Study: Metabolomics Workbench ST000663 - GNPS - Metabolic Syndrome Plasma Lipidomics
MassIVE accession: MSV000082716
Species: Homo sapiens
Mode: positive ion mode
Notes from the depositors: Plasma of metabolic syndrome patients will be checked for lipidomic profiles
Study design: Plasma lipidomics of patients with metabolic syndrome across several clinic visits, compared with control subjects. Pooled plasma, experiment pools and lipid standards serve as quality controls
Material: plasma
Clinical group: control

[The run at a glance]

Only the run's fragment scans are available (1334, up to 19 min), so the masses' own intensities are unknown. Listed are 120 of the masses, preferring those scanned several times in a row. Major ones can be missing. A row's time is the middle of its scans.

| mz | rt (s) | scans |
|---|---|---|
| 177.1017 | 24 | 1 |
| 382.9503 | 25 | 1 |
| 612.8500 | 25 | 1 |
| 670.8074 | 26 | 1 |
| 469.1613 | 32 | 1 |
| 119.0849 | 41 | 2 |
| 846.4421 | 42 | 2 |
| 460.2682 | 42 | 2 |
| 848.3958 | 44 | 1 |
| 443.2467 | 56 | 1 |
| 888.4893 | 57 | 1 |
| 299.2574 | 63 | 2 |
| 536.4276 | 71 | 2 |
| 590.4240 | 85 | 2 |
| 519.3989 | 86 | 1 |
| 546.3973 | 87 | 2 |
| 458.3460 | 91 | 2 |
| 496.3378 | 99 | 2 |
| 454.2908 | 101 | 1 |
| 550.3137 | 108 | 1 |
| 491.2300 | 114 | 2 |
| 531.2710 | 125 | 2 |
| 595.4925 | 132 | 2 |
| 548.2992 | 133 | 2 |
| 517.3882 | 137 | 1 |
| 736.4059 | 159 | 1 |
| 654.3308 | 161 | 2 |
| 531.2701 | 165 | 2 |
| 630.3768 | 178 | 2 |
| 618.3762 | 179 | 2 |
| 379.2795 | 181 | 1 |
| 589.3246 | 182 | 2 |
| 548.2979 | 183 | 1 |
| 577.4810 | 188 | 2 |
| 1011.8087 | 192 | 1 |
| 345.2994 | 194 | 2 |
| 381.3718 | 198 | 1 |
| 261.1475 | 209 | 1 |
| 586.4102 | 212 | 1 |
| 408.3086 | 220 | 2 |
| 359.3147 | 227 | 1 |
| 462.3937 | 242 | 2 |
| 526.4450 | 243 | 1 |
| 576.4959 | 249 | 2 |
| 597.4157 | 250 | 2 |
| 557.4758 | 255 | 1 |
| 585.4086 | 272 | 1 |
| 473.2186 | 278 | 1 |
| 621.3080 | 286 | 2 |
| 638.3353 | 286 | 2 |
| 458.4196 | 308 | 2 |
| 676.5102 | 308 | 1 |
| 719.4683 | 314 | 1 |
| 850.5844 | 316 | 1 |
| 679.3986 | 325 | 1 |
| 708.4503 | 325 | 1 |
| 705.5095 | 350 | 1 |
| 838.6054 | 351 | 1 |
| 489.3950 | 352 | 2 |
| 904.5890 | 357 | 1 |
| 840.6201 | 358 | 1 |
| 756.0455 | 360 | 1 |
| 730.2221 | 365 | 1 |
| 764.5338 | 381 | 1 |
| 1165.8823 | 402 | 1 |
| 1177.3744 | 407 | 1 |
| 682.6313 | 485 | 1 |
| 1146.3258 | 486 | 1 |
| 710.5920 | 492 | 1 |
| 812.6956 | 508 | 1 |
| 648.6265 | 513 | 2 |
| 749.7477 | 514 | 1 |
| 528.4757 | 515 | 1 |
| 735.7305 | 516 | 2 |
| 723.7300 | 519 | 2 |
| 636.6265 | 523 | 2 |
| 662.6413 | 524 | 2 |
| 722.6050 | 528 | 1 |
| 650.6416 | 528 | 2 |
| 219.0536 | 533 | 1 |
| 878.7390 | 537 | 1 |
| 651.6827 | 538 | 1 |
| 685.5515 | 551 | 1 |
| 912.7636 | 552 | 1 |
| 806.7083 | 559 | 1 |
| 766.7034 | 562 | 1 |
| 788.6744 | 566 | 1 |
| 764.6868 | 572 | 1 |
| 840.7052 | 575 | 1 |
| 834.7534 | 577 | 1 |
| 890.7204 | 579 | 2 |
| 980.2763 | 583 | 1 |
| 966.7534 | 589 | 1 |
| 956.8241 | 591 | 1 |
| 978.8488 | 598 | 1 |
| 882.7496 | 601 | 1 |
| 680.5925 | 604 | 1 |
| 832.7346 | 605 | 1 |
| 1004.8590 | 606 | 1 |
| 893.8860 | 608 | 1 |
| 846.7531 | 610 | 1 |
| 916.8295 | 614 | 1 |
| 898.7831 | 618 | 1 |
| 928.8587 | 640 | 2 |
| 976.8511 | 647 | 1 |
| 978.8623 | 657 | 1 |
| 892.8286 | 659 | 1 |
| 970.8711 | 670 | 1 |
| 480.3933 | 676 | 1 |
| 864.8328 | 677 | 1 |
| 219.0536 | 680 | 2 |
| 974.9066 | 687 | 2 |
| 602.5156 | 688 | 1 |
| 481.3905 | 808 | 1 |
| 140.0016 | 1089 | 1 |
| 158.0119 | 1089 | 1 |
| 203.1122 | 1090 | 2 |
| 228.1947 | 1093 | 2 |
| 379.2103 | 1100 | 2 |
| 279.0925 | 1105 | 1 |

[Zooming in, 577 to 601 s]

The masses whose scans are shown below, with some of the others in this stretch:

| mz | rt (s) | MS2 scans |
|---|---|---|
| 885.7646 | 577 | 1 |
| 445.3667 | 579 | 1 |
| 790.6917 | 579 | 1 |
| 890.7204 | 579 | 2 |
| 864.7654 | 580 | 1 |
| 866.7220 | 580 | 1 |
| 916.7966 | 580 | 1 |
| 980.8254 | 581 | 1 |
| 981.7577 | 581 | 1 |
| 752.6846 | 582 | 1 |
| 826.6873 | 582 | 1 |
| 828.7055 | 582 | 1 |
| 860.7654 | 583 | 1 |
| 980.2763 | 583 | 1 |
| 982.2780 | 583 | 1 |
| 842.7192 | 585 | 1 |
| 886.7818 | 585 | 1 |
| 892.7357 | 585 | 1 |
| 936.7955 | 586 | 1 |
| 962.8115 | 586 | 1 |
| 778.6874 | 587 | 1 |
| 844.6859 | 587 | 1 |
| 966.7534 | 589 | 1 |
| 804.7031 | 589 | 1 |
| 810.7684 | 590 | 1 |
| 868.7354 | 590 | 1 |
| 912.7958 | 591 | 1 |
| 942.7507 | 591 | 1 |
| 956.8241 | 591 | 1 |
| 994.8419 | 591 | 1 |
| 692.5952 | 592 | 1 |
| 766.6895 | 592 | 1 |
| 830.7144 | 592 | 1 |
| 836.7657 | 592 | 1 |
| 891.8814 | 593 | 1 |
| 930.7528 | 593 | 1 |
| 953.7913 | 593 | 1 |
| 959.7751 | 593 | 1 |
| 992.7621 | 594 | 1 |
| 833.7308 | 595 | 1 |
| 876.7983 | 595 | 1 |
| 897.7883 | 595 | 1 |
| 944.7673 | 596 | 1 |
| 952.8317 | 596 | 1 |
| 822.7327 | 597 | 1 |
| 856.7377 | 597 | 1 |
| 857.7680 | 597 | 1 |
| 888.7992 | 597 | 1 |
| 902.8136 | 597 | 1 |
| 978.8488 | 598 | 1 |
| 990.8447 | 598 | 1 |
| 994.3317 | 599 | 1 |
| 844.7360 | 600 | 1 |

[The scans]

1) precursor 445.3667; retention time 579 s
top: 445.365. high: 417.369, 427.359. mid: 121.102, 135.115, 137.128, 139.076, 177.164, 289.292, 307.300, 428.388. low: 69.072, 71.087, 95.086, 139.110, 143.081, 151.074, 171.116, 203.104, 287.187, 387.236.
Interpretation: Ion formula probably C29H49O3+.

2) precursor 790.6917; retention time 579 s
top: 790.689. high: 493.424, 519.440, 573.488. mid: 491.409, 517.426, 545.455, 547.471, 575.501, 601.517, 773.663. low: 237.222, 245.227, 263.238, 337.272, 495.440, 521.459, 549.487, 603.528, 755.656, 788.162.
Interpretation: triacylglycerol; TG 46:3; C49H88O6; [M+NH4]+.
Fragment ions:
491.409 = C31H55O4+
493.424 = C31H57O4+
495.440 = C31H59O4+
517.426 = C33H57O4+
519.440 = C33H59O4+
521.459 = C33H61O4+
545.455 = C35H61O4+
547.471 = C35H63O4+
573.488 = C37H65O4+
575.501 = C37H67O4+
601.517 = C39H69O4+
773.663 = C49H89O6+ (loss of NH3)
790.689 = C49H92NO6+ (precursor)

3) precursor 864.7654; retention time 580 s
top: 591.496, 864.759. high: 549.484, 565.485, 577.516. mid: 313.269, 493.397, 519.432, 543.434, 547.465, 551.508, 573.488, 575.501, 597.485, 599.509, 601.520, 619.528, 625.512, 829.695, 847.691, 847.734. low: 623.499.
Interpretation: Ion formula probably C53H102NO7+.
Fragment ions:
565.485 = C35H65O5+
575.501 = C37H67O4+
577.516 = C37H69O4+
591.496 = C37H67O5+
619.528 = C39H71O5+
847.734 = C53H99O7+ (loss of NH3)
864.759 = C53H102NO7+ (precursor)

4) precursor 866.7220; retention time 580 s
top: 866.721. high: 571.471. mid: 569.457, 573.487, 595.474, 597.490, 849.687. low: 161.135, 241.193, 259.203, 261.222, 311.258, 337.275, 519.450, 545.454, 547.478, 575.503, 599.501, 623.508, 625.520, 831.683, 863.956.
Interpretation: The ion is C55H96NO6+. (p = 0.99).
Fragment ions:
261.222 = C18H29O+
311.258 = C19H35O3+
337.275 = C21H37O3+
545.454 = C35H61O4+
569.457 = C37H61O4+
571.471 = C37H63O4+
573.487 = C37H65O4+
595.474 = C39H63O4+
597.490 = C39H65O4+
599.501 = C39H67O4+
623.508 = C41H67O4+
831.683 = C55H91O5+ (loss of H2O + NH3)
866.721 = C55H96NO6+ (precursor)

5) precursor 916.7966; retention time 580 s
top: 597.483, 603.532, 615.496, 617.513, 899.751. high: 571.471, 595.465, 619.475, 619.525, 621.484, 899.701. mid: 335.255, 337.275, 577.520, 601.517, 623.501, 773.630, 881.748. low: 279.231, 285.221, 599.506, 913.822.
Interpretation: Likely formula C57H102O7 ([M+NH4]+, ion C57H106NO7+).

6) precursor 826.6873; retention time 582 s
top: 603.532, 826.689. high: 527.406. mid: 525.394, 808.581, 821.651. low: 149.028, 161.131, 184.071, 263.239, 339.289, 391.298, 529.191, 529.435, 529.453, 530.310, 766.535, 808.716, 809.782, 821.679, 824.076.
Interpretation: Ion formula probably C52H92NO6+.
Fragment ions:
391.298 = C28H39O+
525.394 = C34H53O4+
603.532 = C39H71O4+
826.689 = C52H92NO6+ (precursor)

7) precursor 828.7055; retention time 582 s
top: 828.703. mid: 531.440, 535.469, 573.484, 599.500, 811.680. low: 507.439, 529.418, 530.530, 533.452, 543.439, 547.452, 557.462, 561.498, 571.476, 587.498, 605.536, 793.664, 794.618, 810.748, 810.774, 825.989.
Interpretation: The ion is C52H94NO6+. (p = 0.94). Class: Glycerolipids.
Fragment ions:
507.439 = C32H59O4+
530.530 = C36H68NO+
531.440 = C34H59O4+
535.469 = C34H63O4+
543.439 = C35H59O4+
571.476 = C37H63O4+
573.484 = C37H65O4+
599.500 = C39H67O4+
605.536 = C38H71NO4+•
811.680 = C52H91O6+ (loss of NH3)
828.703 = C52H94NO6+ (precursor)

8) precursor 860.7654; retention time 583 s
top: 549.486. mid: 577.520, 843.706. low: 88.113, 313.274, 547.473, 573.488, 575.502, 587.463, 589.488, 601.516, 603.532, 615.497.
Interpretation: Likely formula C54H98O6 ([M+NH4]+, ion C54H102NO6+). (p = 0.95).
Fragment ions:
549.486 = C35H65O4+
575.502 = C37H67O4+
577.520 = C37H69O4+

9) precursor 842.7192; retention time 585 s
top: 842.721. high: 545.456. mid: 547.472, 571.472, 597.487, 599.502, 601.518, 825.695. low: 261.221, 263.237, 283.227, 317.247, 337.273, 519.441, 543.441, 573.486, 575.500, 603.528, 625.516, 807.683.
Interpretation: Level 3: TG 50:5 | C53H92O6 | [M+NH4]+. Sum composition; the individual chains are not resolved.
Fragment ions:
261.221 = C18H29O+
543.441 = C35H59O4+
545.456 = C35H61O4+
547.472 = C35H63O4+
571.472 = C37H63O4+
573.486 = C37H65O4+
597.487 = C39H65O4+
599.502 = C39H67O4+
601.518 = C39H69O4+
807.683 = C53H91O5+ (loss of H2O + NH3)
825.695 = C53H93O6+ (loss of NH3)
842.721 = C53H96NO6+ (precursor)

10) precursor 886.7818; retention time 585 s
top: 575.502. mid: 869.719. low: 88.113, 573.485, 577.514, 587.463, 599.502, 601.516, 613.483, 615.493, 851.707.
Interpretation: Likely formula C56H100O6 ([M+NH4]+, ion C56H104NO6+). (p = 0.99). Class: Glycerolipids.
Fragment ions:
575.502 = C37H67O4+

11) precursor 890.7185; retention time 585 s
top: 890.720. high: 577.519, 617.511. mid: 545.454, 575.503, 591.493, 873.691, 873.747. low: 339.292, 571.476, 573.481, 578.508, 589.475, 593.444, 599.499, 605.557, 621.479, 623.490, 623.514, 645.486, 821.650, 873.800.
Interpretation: Ion formula probably C57H96NO6+.
Fragment ions:
545.454 = C35H61O4+
571.476 = C40H61NO+•
575.503 = C37H67O4+
577.519 = C37H69O4+
617.511 = C39H69O5+
623.490 = C40H65NO4+•
623.514 = C37H69NO6+•
645.486 = C43H65O4+
821.650 = C52H87NO6+•
890.720 = C57H96NO6+ (precursor)

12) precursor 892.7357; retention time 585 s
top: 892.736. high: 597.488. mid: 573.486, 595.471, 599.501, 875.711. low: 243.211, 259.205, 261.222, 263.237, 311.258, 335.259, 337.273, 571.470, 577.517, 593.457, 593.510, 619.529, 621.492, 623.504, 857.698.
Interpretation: triacylglycerol; TG 54:8; C57H94O6; [M+NH4]+.
Fragment ions:
261.222 = C18H29O+
337.273 = C21H37O3+
571.470 = C37H63O4+
573.486 = C37H65O4+
577.517 = C37H69O4+
593.457 = C39H61O4+
595.471 = C39H63O4+
597.488 = C39H65O4+
599.501 = C39H67O4+
619.529 = C39H71O5+
857.698 = C57H93O5+ (loss of H2O + NH3)
875.711 = C57H95O6+ (loss of NH3)
892.736 = C57H98NO6+ (precursor)

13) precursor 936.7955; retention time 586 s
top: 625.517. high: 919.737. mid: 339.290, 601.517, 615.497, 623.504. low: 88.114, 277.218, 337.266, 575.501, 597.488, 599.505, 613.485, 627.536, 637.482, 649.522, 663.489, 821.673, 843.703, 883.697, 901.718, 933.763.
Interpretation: Likely formula C60H102O6 ([M+NH4]+, ion C60H106NO6+). (p = 0.81).
Fragment ions:
339.290 = C21H39O3+
601.517 = C39H69O4+
615.497 = C39H67O5+
623.504 = C41H67O4+
625.517 = C41H69O4+

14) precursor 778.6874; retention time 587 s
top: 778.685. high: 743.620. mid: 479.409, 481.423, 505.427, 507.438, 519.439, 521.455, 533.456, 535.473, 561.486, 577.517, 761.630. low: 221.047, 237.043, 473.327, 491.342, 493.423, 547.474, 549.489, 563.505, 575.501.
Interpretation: triacylglycerol; TG 45:2; C48H88O6; [M+NH4]+.
Fragment ions:
479.409 = C30H55O4+
481.423 = C30H57O4+
493.423 = C31H57O4+
505.427 = C32H57O4+
507.438 = C32H59O4+
519.439 = C33H59O4+
521.455 = C33H61O4+
533.456 = C34H61O4+
535.473 = C34H63O4+
547.474 = C35H63O4+
549.489 = C35H65O4+
561.486 = C36H65O4+
563.505 = C36H67O4+
575.501 = C37H67O4+
577.517 = C37H69O4+
778.685 = C48H92NO6+ (precursor)

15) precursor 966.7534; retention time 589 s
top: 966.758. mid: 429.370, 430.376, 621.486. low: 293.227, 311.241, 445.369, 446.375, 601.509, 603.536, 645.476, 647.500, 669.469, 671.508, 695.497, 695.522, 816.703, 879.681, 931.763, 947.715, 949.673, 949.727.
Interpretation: [M+NH4]+ of TG 60:13, C63H96O6 (rule-based lipid annotation).
Fragment ions:
293.227 = C22H29+
445.369 = C29H49O3+
603.536 = C39H71O4+
621.486 = C41H65O4+
647.500 = C43H67O4+
671.508 = C45H67O4+
695.522 = C44H71O6+
949.727 = C63H97O6+ (loss of NH3)
966.758 = C63H100NO6+ (precursor)

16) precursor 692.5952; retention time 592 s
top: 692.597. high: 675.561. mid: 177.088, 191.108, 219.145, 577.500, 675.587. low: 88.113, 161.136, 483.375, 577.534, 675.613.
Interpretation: Ion formula probably C46H78NO3+. A better scan would help confirm this.

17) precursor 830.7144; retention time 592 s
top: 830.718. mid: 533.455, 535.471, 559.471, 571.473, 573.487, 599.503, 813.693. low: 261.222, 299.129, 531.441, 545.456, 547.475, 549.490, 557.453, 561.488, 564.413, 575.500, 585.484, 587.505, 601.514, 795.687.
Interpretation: Likely formula C52H92O6 ([M+NH4]+, ion C52H96NO6+). (p = 0.98).
Fragment ions:
261.222 = C18H29O+
299.129 = C18H19O4+
531.441 = C34H59O4+
533.455 = C34H61O4+
535.471 = C34H63O4+
545.456 = C35H61O4+
547.475 = C35H63O4+
549.490 = C35H65O4+
557.453 = C36H61O4+
559.471 = C36H63O4+
561.488 = C36H65O4+
571.473 = C37H63O4+
573.487 = C37H65O4+
585.484 = C38H65O4+
587.505 = C38H67O4+
599.503 = C39H67O4+
795.687 = C52H91O5+ (loss of H2O + NH3)
813.693 = C52H93O6+ (loss of NH3)
830.718 = C52H96NO6+ (precursor)

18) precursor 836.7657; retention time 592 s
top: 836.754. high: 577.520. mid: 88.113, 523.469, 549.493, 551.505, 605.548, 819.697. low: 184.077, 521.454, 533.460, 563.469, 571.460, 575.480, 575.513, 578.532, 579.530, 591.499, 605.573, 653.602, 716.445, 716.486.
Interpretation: The ion is C52H102NO6+. A better scan would help confirm this. (p = 0.91).
Fragment ions:
184.077 = C12H10NO+
521.454 = C33H61O4+
523.469 = C33H63O4+
551.505 = C35H67O4+
577.520 = C37H69O4+
605.548 = C39H73O4+

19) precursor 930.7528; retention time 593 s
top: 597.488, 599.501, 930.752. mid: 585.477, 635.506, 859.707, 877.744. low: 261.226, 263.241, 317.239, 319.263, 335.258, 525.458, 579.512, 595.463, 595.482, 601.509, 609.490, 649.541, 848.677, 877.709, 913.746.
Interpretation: Ion formula probably C60H100NO6+.
Fragment ions:
319.263 = C21H35O2+
335.258 = C21H35O3+
579.512 = C40H67O2+
585.477 = C37H63NO4+•
597.488 = C39H65O4+
599.501 = C39H67O4+
609.490 = C40H65O4+
635.506 = C42H67O4+
649.541 = C40H73O6+
848.677 = C54H90NO6+ (loss of C6H10)
859.707 = C56H93NO5+•
877.709 = C60H93O4+ (loss of 2 H2O + NH3)
930.752 = C60H100NO6+ (precursor)

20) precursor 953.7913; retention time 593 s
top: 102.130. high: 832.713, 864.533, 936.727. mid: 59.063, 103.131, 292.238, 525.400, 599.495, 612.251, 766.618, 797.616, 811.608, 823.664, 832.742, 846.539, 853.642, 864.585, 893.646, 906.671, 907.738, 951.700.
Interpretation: Ion formula probably C59H105N2O7+. Another ion of the same compound would help confirm this.

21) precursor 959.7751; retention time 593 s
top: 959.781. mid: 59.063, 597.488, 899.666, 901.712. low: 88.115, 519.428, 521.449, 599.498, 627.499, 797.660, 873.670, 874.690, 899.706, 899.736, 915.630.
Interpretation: Ion formula probably C61H103N2O6+. Another ion of the same compound would help confirm this.

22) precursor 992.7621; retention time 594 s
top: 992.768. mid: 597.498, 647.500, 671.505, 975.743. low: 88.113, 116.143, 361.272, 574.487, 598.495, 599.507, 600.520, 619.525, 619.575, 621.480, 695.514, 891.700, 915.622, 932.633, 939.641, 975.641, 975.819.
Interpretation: Ion formula probably C65H102NO6+. (p = 0.76).
Fragment ions:
361.272 = C23H37O3+
600.520 = C35H70NO6+
619.525 = C46H67+
647.500 = C43H67O4+
671.505 = C45H67O4+
695.514 = C43H69NO6+•
891.700 = C64H91O2+
975.743 = C65H99O6+ (loss of NH3)
992.768 = C65H102NO6+ (precursor)

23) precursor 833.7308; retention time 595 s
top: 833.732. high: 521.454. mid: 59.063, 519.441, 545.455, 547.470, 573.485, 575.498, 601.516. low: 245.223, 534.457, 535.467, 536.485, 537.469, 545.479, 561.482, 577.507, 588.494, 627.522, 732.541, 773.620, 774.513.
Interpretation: Ion formula probably C51H97N2O6+. Another ion of the same compound would help confirm this. (p = 0.68).
Fragment ions:
245.223 = C13H29N2O2+
519.441 = C33H59O4+
535.467 = C29H63N2O6+
545.479 = C32H65O6+
561.482 = C31H65N2O6+
575.498 = C32H67N2O6+
833.732 = C51H97N2O6+ (precursor)

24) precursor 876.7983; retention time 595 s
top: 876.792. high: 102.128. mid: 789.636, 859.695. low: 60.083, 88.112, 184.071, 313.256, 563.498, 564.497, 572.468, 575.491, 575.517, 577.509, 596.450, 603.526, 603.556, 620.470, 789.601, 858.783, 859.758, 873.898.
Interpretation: The ion is C55H106NO6+. (p = 0.96). Class: Glycerolipids.
Fragment ions:
564.497 = C35H66NO4+
577.509 = C36H67NO4+•
603.556 = C36H75O6+
876.792 = C55H106NO6+ (precursor)

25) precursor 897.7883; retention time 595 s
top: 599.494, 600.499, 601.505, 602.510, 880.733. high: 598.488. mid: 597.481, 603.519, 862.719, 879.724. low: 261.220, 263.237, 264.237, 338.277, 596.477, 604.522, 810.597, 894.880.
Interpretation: Ion formula probably C58H105O6+. Another ion of the same compound would help confirm this.

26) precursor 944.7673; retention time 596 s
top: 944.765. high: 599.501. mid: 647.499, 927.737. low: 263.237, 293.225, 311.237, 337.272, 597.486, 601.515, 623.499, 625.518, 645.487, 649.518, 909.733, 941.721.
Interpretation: The ion is C61H102NO6+. (p = 1.00).
Fragment ions:
311.237 = C22H31O+
597.486 = C39H65O4+
599.501 = C39H67O4+
625.518 = C41H69O4+
649.518 = C43H69O4+
944.765 = C61H102NO6+ (precursor)

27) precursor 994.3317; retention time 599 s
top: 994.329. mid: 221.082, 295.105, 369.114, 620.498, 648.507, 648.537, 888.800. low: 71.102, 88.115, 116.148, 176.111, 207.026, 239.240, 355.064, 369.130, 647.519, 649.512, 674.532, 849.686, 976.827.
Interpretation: Likely siloxane background ion. A better scan would help confirm this. (p = 0.92)

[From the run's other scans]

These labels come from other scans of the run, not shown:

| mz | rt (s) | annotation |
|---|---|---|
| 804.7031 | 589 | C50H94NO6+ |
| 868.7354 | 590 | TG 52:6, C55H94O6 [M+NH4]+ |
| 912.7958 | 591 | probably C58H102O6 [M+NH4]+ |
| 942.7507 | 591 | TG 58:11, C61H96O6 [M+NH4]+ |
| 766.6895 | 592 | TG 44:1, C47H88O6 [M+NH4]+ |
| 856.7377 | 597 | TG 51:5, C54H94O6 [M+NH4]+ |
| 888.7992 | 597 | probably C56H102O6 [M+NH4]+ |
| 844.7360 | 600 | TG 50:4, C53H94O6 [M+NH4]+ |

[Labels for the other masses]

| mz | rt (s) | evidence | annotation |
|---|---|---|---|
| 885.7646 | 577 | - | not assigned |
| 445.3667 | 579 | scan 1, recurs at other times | tentatively C29H49O3+ (perhaps background, or a peak's tail) |
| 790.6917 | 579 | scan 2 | TG 46:3, C49H88O6 [M+NH4]+ |
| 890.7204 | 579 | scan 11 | tentatively C57H96NO6+ |
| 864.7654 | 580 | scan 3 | tentatively C53H102NO7+ |
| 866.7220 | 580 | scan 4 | C55H96NO6+ |
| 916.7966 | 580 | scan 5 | probably C57H102O7 [M+NH4]+ |
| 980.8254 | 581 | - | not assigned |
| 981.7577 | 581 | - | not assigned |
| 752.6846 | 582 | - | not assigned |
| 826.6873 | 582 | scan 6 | tentatively C52H92NO6+ |
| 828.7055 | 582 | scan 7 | C52H94NO6+ |
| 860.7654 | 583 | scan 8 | probably C54H98O6 [M+NH4]+ |
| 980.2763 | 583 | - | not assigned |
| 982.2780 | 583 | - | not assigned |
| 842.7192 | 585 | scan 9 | TG 50:5, C53H92O6 [M+NH4]+ |
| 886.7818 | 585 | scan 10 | probably C56H100O6 [M+NH4]+ |
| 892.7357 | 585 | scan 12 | TG 54:8, C57H94O6 [M+NH4]+ |
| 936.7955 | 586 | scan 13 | probably C60H102O6 [M+NH4]+ |
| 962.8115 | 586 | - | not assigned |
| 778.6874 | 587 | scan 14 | TG 45:2, C48H88O6 [M+NH4]+ |
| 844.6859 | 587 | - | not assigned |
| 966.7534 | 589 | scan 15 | TG 60:13, C63H96O6 [M+NH4]+ |
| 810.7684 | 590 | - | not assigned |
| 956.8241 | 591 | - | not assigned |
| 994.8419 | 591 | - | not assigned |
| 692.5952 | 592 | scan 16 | tentatively C46H78NO3+ |
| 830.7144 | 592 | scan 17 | probably C52H92O6 [M+NH4]+ |
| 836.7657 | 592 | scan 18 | probably C52H102NO6+ |
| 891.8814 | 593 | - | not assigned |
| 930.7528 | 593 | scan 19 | tentatively C60H100NO6+ |
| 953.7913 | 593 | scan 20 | tentatively C59H105N2O7+ |
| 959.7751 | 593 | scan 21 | tentatively C61H103N2O6+ |
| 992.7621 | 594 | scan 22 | tentatively C65H102NO6+ |
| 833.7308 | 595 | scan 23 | tentatively C51H97N2O6+ |
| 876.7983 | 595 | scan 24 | C55H106NO6+ |
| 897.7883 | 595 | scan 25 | tentatively C58H105O6+ |
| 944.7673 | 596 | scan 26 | C61H102NO6+ |
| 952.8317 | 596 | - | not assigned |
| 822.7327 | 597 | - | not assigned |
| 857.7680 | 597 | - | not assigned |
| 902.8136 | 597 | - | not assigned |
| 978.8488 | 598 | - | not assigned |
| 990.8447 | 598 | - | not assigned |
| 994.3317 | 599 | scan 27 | probably a siloxane background ion |